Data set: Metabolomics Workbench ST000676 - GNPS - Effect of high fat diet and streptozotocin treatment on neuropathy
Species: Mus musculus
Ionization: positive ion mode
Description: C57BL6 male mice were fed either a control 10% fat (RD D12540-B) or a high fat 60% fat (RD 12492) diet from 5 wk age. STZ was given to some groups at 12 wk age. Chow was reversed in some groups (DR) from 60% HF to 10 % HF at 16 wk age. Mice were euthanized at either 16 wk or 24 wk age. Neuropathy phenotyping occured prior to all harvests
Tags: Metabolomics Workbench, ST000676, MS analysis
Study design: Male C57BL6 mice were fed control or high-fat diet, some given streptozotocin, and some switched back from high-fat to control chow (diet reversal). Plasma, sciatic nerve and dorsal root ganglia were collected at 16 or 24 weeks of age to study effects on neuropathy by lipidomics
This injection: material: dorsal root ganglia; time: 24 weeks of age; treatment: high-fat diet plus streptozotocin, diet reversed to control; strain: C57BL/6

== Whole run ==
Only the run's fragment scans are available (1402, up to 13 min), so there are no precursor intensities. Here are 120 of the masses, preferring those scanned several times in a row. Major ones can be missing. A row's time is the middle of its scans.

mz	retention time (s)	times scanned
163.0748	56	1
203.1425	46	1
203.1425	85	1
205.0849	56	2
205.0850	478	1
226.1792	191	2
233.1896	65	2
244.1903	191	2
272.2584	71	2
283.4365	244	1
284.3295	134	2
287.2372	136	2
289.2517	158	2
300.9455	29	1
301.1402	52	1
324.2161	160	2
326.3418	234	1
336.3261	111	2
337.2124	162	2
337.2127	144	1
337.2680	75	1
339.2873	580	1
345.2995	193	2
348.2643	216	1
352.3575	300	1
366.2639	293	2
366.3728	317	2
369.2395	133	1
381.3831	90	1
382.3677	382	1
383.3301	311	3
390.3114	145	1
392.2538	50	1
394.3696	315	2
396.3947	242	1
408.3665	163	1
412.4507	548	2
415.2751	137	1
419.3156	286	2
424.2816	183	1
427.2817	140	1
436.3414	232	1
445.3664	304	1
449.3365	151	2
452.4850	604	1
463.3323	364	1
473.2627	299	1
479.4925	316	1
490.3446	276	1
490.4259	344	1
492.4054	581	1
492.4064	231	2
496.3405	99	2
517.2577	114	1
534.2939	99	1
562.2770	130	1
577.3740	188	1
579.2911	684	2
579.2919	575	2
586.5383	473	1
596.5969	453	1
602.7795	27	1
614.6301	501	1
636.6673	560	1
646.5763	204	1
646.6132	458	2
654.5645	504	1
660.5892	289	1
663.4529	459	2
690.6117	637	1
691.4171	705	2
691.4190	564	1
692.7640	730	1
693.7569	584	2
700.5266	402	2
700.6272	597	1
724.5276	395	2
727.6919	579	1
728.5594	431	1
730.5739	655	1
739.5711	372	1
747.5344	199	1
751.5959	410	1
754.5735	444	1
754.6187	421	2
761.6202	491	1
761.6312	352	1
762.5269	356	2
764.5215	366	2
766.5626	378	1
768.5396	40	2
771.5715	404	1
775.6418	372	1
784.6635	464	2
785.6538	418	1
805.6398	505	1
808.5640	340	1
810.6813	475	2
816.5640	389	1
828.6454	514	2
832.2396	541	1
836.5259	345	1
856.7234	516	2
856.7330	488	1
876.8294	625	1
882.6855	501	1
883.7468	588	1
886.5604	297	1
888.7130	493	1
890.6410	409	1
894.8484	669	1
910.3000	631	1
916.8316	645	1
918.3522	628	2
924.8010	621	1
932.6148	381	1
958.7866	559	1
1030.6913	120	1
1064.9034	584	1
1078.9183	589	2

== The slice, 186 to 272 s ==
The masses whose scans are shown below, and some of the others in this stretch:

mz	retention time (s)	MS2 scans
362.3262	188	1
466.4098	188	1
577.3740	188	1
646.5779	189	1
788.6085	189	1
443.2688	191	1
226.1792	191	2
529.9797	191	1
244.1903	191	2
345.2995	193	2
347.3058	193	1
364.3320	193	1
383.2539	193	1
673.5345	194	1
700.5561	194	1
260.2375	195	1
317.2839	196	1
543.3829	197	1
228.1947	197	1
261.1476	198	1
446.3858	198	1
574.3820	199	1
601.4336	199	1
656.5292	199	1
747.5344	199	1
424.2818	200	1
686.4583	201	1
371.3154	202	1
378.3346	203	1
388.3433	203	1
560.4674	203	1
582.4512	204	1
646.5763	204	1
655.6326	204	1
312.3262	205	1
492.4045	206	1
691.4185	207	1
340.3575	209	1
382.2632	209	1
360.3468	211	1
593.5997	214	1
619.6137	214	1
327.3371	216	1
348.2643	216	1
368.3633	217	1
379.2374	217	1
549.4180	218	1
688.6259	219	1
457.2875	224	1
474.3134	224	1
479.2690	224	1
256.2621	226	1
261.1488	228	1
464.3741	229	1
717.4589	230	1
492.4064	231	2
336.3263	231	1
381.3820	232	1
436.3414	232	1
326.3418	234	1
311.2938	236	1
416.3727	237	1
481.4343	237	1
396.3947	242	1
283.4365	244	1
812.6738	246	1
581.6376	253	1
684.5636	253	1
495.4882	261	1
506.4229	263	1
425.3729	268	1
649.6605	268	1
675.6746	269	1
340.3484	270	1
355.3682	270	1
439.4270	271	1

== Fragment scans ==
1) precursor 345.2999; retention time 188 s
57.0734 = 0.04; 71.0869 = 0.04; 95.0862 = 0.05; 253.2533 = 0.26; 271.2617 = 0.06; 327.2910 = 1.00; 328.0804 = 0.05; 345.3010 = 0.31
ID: The ion is C20H41O4+. Likely class: Glycerolipids.
Peak formulas, by exact mass:
95.0862: C7H11+
253.2533: C17H33O+ (loss of C3H8O3)
271.2617: C17H35O2+ (loss of C3H6O2)
327.2910: C20H39O3+ (loss of H2O)
345.3010: C20H41O4+ precursor

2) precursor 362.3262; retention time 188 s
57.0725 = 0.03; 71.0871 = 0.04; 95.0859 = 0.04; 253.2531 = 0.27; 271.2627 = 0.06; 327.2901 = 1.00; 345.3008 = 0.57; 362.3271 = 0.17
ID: Probably MG 17:0, C20H40O4, as [M+NH4]+.
Peak formulas, by exact mass:
253.2531: C17H33O+
271.2627: C17H35O2+ (loss of C3H9NO2)
327.2901: C20H39O3+ (loss of H2O + NH3)
345.3008: C20H41O4+ (loss of NH3)
362.3271: C20H44NO4+ precursor

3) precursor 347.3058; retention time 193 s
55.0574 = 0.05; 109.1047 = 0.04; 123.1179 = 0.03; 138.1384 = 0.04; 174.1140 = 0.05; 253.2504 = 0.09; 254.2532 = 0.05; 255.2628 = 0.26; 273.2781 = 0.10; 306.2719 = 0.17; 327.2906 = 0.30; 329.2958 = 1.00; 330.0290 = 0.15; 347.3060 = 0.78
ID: Likely formula C20H43O2P ([M+H]+, ion C20H44O2P+). A better scan would help confirm this.
Possible structures for C20H43O2P [M+H]+ (probability):
0.25 didecylphosphinic acid, CCCCCCCCCCP(=O)(O)CCCCCCCCCC
0.03 8-dihexylphosphoryloctan-1-ol, CCCCCCP(=O)(CCCCCC)CCCCCCCCO
0.72 not listed

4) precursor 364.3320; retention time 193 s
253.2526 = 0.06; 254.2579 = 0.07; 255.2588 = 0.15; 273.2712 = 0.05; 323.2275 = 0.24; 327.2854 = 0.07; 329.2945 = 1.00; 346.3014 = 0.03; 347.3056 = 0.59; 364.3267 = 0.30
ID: Elutes with scan 3, and the two masses fit one molecule, C20H43O2P, as [M+H]+ there and [M+NH4]+ here. Going by this scan only: Ion formula probably C22H42N3O+. Another ion of the same compound would help confirm this.
Peak formulas, by exact mass:
253.2526: C17H33O+ (loss of C5H9N3)
254.2579: C15H32N3+ (loss of C7H10O)
329.2945: C22H37N2+ (loss of H2O + NH3)
347.3056: C22H39N2O+ (loss of NH3)

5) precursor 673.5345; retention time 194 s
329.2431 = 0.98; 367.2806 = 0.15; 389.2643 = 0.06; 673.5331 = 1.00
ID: Formula candidates: C37H73N2O8+ 0.11. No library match.

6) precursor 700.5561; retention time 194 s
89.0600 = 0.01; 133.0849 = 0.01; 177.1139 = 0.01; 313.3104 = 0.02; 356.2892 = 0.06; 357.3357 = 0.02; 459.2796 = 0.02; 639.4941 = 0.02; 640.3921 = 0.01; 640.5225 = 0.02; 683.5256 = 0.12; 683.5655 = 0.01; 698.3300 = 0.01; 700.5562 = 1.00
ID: Likely formula C36H74O11 ([M+NH4]+, ion C36H78NO11+). A better scan would help confirm this.
Peak formulas, by exact mass:
89.0600: C4H9O2+
133.0849: C6H13O3+
313.3104: C20H41O2+
357.3357: C22H45O3+
459.2796: C20H43O11+
683.5256: C36H75O11+ (loss of NH3)
700.5562: C36H78NO11+ precursor
Possible structures for C36H74O11 [M+NH4]+ (probability):
0.40 CCCCCCCCCCCCCCCCOCCOCCOCCOCCOCCOCCOCCOCCOCCOCCO
0.60 not listed

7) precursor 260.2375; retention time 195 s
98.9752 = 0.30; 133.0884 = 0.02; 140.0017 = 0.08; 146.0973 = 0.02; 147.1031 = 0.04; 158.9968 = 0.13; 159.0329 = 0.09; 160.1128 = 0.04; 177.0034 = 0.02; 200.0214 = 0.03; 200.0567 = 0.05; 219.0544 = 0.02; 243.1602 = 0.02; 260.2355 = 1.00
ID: Low-mass fragments fit 160.1128 C11H14N+, 146.0973 C10H12N+. No confident formula. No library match.

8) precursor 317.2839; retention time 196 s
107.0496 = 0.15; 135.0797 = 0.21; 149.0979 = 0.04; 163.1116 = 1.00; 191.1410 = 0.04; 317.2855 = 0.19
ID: Ion formula probably C22H37O+.
Peak formulas, by exact mass:
107.0496: C7H7O+
135.0797: C9H11O+ (loss of C13H26)
163.1116: C11H15O+ (loss of C11H22)
317.2855: C22H37O+ precursor

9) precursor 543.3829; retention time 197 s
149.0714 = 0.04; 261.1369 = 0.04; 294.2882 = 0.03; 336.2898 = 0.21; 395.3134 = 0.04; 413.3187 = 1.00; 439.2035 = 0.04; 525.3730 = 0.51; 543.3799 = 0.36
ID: Ion formula probably C29H55N2O5S+.
Peak formulas, by exact mass:
149.0714: C8H9N2O+
336.2898: C21H38NO2+
525.3730: C29H53N2O4S+ (loss of H2O)
543.3799: C29H55N2O5S+ precursor
Possible structures for C29H54N2O5S [M+H]+ (probability):
0.15 CCCCCCCCC=CCCCCCCCC(=O)SCCNC(=O)CCNC(=O)C(O)C(C)(C)CO (in silico)
0.85 not listed

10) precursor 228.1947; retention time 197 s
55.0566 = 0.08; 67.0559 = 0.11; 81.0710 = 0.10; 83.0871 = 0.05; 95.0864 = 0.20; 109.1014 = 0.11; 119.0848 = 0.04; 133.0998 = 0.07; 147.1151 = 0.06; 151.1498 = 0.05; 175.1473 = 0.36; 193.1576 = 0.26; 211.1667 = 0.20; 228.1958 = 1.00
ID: The ion is C13H26NO2+. Likely class: Fatty Acyls. A better scan would help confirm this.
Peak formulas, by exact mass:
95.0864: C7H11+ (loss of C6H15NO2)
109.1014: C8H13+ (loss of C5H13NO2)
119.0848: C9H11+
175.1473: C13H19+ (loss of 2 H2O + NH3)
193.1576: C13H21O+ (loss of H2O + NH3)
228.1958: C13H26NO2+ precursor

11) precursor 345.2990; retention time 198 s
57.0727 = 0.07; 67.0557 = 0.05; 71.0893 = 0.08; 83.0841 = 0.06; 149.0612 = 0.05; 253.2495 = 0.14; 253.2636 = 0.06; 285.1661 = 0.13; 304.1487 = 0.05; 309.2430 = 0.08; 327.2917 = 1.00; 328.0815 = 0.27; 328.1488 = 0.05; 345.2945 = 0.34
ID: Comes out with scan 2, and the two masses fit one molecule, C20H40O4, as [M+NH4]+ there and [M+H]+ here. The ion is then C20H41O4+.

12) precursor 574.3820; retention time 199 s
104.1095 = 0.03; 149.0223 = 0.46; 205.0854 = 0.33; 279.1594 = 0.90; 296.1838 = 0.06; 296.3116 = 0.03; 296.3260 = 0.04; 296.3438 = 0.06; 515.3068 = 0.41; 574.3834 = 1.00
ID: Likely formula C28H58NO7P ([M+Na]+, ion C28H58NNaO7P+). Likely class: Glycerophospholipids.
Peak formulas, by exact mass:
149.0223: C8H5O3+
205.0854: C12H13O3+
279.1594: C16H23O4+
574.3834: C28H58NNaO7P+ precursor

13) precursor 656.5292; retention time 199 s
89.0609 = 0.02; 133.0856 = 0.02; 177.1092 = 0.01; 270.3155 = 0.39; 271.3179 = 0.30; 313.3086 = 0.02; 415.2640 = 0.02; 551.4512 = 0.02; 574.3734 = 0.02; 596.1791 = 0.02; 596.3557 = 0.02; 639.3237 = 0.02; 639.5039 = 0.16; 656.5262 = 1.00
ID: Ion formula probably C34H74NO10+.
Peak formulas, by exact mass:
270.3155: C18H40N+
313.3086: C20H41O2+
551.4512: C30H63O8+ (loss of C4H11NO2)
639.5039: C34H71O10+ (loss of NH3)
656.5262: C34H74NO10+ precursor

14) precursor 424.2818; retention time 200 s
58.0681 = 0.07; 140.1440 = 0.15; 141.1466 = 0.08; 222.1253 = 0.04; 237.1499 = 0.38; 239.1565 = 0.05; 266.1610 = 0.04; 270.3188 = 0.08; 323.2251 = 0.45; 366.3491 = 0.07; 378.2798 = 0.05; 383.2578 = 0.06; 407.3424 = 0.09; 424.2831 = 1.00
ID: Low-mass fragments fit 140.1440 C9H18N+. Formula candidates: C27H38NO3+ 0.22. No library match.

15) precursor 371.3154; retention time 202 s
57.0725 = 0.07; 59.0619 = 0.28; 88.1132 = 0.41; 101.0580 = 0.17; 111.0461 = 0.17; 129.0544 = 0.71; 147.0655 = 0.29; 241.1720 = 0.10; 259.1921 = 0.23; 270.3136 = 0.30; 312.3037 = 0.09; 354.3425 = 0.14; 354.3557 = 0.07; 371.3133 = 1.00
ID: Likely formula C22H42O4 ([M+H]+, ion C22H43O4+).

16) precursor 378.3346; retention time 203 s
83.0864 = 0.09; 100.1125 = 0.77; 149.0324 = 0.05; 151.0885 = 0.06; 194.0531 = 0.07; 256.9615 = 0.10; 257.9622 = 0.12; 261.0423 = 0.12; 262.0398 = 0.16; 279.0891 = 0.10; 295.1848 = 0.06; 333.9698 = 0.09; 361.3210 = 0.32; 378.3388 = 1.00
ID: Low-mass fragments fit 100.1125 C6H14N+, 83.0864 C6H11+. No confident formula. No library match.

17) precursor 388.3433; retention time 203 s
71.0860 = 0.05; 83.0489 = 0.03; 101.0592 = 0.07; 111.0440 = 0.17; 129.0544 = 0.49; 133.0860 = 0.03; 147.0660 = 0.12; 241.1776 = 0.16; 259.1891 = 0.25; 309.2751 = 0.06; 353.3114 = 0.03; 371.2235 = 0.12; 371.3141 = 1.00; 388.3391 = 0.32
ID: Appears at about the same time as scan 15, and the two masses fit one molecule, C22H42O4, as [M+H]+ there and [M+NH4]+ here. Likely Di(2-ethylhexyl) adipate, CCCCC(CC)COC(=O)CCCCC(=O)OCC(CC)CCCC (C22H42O4, [M+NH4]+). Likely class: Fatty Acyls.
Peak formulas, by exact mass:
71.0860: C5H11+
101.0592: C5H9O2+
111.0440: C6H7O2+
129.0544: C6H9O3+
147.0660: C6H11O4+
259.1891: C14H27O4+ (*OC(=O)CCCCC(=O)OCC(CC)CCCC)
371.3141: C22H43O4+ (loss of NH3)
388.3391: C22H46NO4+ precursor
Possible structures for C22H42O4 [M+NH4]+ (probability):
0.84 Di(2-ethylhexyl) adipate, CCCCC(CC)COC(=O)CCCCC(=O)OCC(CC)CCCC
0.07 Dioctyl adipate, CCCCCCCCOC(=O)CCCCC(=O)OCCCCCCCC
0.09 not listed

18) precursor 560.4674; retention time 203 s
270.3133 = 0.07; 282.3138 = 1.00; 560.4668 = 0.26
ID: Formula candidates: C35H62NO4+ 0.57. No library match.

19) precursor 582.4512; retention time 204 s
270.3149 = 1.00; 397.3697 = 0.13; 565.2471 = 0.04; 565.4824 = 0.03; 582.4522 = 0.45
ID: Formula candidates: C37H60NO4+ 0.43. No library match.

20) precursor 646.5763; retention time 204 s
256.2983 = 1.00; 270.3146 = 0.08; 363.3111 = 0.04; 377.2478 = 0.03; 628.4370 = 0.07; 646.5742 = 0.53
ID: Formula candidates: C41H76NO4+ 0.72. Under C41H76NO4+: assigned product ions: 270.3146 C18H40N+, 256.2983 C17H38N+. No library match.

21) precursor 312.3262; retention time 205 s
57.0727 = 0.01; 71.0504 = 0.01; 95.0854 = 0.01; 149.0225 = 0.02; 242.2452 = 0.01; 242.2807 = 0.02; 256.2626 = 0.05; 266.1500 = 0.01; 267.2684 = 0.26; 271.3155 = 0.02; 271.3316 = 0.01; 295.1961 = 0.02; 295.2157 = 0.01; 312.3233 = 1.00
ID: Precursor loses C2H7N to 267.2684, C4H8 to 256.2626. Formula candidates: C20H42NO+ 0.51. If right, neutral C20H41NO, [M+H]+. Under C20H42NO+: assigned product ions: 267.2684 C18H35O+, 256.2626 C16H34NO+, 95.0854 C7H11+. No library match.

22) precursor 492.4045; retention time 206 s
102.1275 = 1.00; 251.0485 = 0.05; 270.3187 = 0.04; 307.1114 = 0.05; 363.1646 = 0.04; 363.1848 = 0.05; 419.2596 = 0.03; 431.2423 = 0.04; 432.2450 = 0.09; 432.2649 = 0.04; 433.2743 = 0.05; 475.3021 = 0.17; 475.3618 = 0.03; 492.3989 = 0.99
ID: Low-mass fragments fit 102.1275 C6H16N+. Formula candidates: C30H54NO4+ 0.18. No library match.

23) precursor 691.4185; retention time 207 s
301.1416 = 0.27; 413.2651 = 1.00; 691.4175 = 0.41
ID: The ion is C40H60NaO8+. A better scan would help confirm this.
Peak formulas, by exact mass:
413.2651: C24H38NaO4+
691.4175: C40H60NaO8+ precursor

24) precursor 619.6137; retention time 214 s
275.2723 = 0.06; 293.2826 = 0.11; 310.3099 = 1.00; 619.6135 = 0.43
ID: The ion is C40H79N2O2+.
Peak formulas, by exact mass:
275.2723: C20H35+
293.2826: C20H37O+
310.3099: C20H40NO+
619.6135: C40H79N2O2+ precursor

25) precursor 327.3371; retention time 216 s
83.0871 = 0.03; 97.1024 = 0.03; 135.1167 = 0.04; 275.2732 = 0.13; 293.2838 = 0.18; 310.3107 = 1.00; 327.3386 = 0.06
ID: Likely formula C20H42N2O ([M+H]+, ion C20H43N2O+).
Peak formulas, by exact mass:
310.3107: C20H40NO+ (loss of NH3)
327.3386: C20H43N2O+ precursor

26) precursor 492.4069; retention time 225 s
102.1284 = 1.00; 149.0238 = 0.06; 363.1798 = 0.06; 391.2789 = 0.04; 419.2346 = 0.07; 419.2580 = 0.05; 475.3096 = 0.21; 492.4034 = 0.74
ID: Ion formula probably C30H54NO4+. A better scan would help confirm this.
Peak formulas, by exact mass:
102.1284: C6H16N+
149.0238: C8H5O3+
492.4034: C30H54NO4+ precursor

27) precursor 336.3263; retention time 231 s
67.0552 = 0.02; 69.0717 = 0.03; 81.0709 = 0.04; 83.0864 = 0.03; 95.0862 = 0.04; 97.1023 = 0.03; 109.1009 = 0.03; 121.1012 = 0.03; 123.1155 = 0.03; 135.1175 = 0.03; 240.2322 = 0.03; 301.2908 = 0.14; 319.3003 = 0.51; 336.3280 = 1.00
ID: The ion is C22H42NO+.
Peak formulas, by exact mass:
67.0552: C5H7+
83.0864: C6H11+
95.0862: C7H11+
109.1009: C8H13+
121.1012: C9H13+
135.1175: C10H15+
240.2322: C15H30NO+ (loss of C7H12)
319.3003: C22H39O+ (loss of NH3)
336.3280: C22H42NO+ precursor

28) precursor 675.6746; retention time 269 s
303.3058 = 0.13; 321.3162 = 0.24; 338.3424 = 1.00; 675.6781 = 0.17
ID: The ion is C44H87N2O2+.
Peak formulas, by exact mass:
303.3058: C22H39+
321.3162: C22H41O+
338.3424: C22H44NO+
675.6781: C44H87N2O2+ precursor

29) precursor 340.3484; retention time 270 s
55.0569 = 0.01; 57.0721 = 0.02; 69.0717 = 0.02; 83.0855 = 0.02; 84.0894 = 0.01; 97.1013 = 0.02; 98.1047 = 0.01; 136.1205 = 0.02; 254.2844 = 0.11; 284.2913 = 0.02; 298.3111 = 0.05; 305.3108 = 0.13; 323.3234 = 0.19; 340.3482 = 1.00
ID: Precursor loses H2O + NH3 to 305.3108. Low-mass fragments fit 97.1013 C7H13+, 83.0855 C6H11+. No confident formula. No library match.

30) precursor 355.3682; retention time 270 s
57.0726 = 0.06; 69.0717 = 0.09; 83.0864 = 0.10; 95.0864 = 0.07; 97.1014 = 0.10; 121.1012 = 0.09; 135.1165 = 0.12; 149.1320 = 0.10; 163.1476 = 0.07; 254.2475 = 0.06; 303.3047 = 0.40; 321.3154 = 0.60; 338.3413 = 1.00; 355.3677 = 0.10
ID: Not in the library, but it fragments like FA 22:1 amide offset by +17.0265 = +H3N. Ion formula C22H47N2O+. The scaffold is a hypothesis.
Peak formulas, by exact mass:
83.0864: C6H11+
95.0864: C7H11+
97.1014: C7H13+
121.1012: C9H13+
135.1165: C10H15+
149.1320: C11H17+
163.1476: C12H19+
254.2475: C16H32NO+ (loss of C6H15N)
338.3413: C22H44NO+ (loss of NH3)
355.3677: C22H47N2O+ precursor

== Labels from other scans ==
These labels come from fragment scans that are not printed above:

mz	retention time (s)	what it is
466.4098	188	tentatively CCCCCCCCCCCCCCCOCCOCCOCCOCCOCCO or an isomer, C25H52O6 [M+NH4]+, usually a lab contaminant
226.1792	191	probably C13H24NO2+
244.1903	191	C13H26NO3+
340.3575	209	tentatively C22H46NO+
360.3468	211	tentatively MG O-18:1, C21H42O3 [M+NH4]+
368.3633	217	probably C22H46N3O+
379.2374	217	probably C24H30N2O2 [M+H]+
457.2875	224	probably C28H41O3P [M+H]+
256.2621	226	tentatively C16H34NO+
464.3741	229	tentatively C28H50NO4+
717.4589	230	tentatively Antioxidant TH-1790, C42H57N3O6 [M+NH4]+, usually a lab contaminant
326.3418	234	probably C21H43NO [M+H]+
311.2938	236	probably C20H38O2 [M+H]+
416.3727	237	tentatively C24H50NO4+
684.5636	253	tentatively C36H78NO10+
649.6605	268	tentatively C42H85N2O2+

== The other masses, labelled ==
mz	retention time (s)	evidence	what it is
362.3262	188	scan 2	likely MG 17:0, C20H40O4 [M+NH4]+
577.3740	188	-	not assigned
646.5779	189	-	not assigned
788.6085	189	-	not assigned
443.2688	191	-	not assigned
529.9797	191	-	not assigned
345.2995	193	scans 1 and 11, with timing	probably [M+H]+ of the molecule that gives 362.3262 (likely MG 17:0)
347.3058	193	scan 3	probably C20H43O2P [M+H]+
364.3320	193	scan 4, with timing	tentatively C22H42N3O+, though it may just be [M+NH4]+ of the molecule that gives 347.3058 (C20H43O2P)
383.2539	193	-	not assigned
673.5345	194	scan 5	not assigned
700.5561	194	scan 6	probably C36H74O11 [M+NH4]+
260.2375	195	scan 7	not assigned
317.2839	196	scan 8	tentatively C22H37O+
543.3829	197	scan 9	tentatively C29H55N2O5S+
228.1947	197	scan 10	probably C13H26NO2+
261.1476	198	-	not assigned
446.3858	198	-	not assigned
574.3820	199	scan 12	probably C28H58NO7P [M+Na]+
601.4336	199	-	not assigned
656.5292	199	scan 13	tentatively C34H74NO10+
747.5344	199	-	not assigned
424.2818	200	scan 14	not assigned
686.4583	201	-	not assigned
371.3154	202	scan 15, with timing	probably [M+H]+ of the molecule that gives 388.3433 (likely Di(2-ethylhexyl) adipate), usually a lab contaminant
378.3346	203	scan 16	not assigned
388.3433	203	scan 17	likely Di(2-ethylhexyl) adipate, C22H42O4 [M+NH4]+, usually a lab contaminant
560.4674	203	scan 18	not assigned
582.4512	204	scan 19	not assigned
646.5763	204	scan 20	not assigned
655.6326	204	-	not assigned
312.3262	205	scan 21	not assigned
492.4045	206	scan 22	not assigned
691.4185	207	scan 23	probably C40H60NaO8+
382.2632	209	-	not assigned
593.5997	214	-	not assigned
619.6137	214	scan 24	C40H79N2O2+
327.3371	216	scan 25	probably C20H42N2O [M+H]+
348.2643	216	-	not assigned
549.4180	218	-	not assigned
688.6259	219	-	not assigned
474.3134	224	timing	probably [M+NH4]+ of the molecule that gives 457.2875 (C28H41O3P)
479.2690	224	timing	probably [M+Na]+ of the molecule that gives 457.2875 (C28H41O3P)
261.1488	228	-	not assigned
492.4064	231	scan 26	tentatively C30H54NO4+
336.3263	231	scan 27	C22H42NO+
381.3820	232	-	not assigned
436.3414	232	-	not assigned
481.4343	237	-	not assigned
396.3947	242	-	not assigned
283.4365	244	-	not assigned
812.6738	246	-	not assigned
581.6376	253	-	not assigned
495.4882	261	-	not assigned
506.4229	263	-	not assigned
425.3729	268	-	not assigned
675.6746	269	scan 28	C44H87N2O2+
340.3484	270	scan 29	not assigned
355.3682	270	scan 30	C22H47N2O+
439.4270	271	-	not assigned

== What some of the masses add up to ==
- At 188 s, 2 masses probably come from one molecule, likely MG 17:0 (C20H40O4): 362.3262 [M+NH4]+ and 345.2995 [M+H]+.
- At 203 s, 2 masses probably come from one molecule, likely Di(2-ethylhexyl) adipate (C22H42O4), usually a lab contaminant: 388.3433 [M+NH4]+ and 371.3154 [M+H]+.
- At 224 s, 3 masses probably come from one molecule, C28H41O3P: 457.2875 [M+H]+, 479.2690 [M+Na]+ and 474.3134 [M+NH4]+.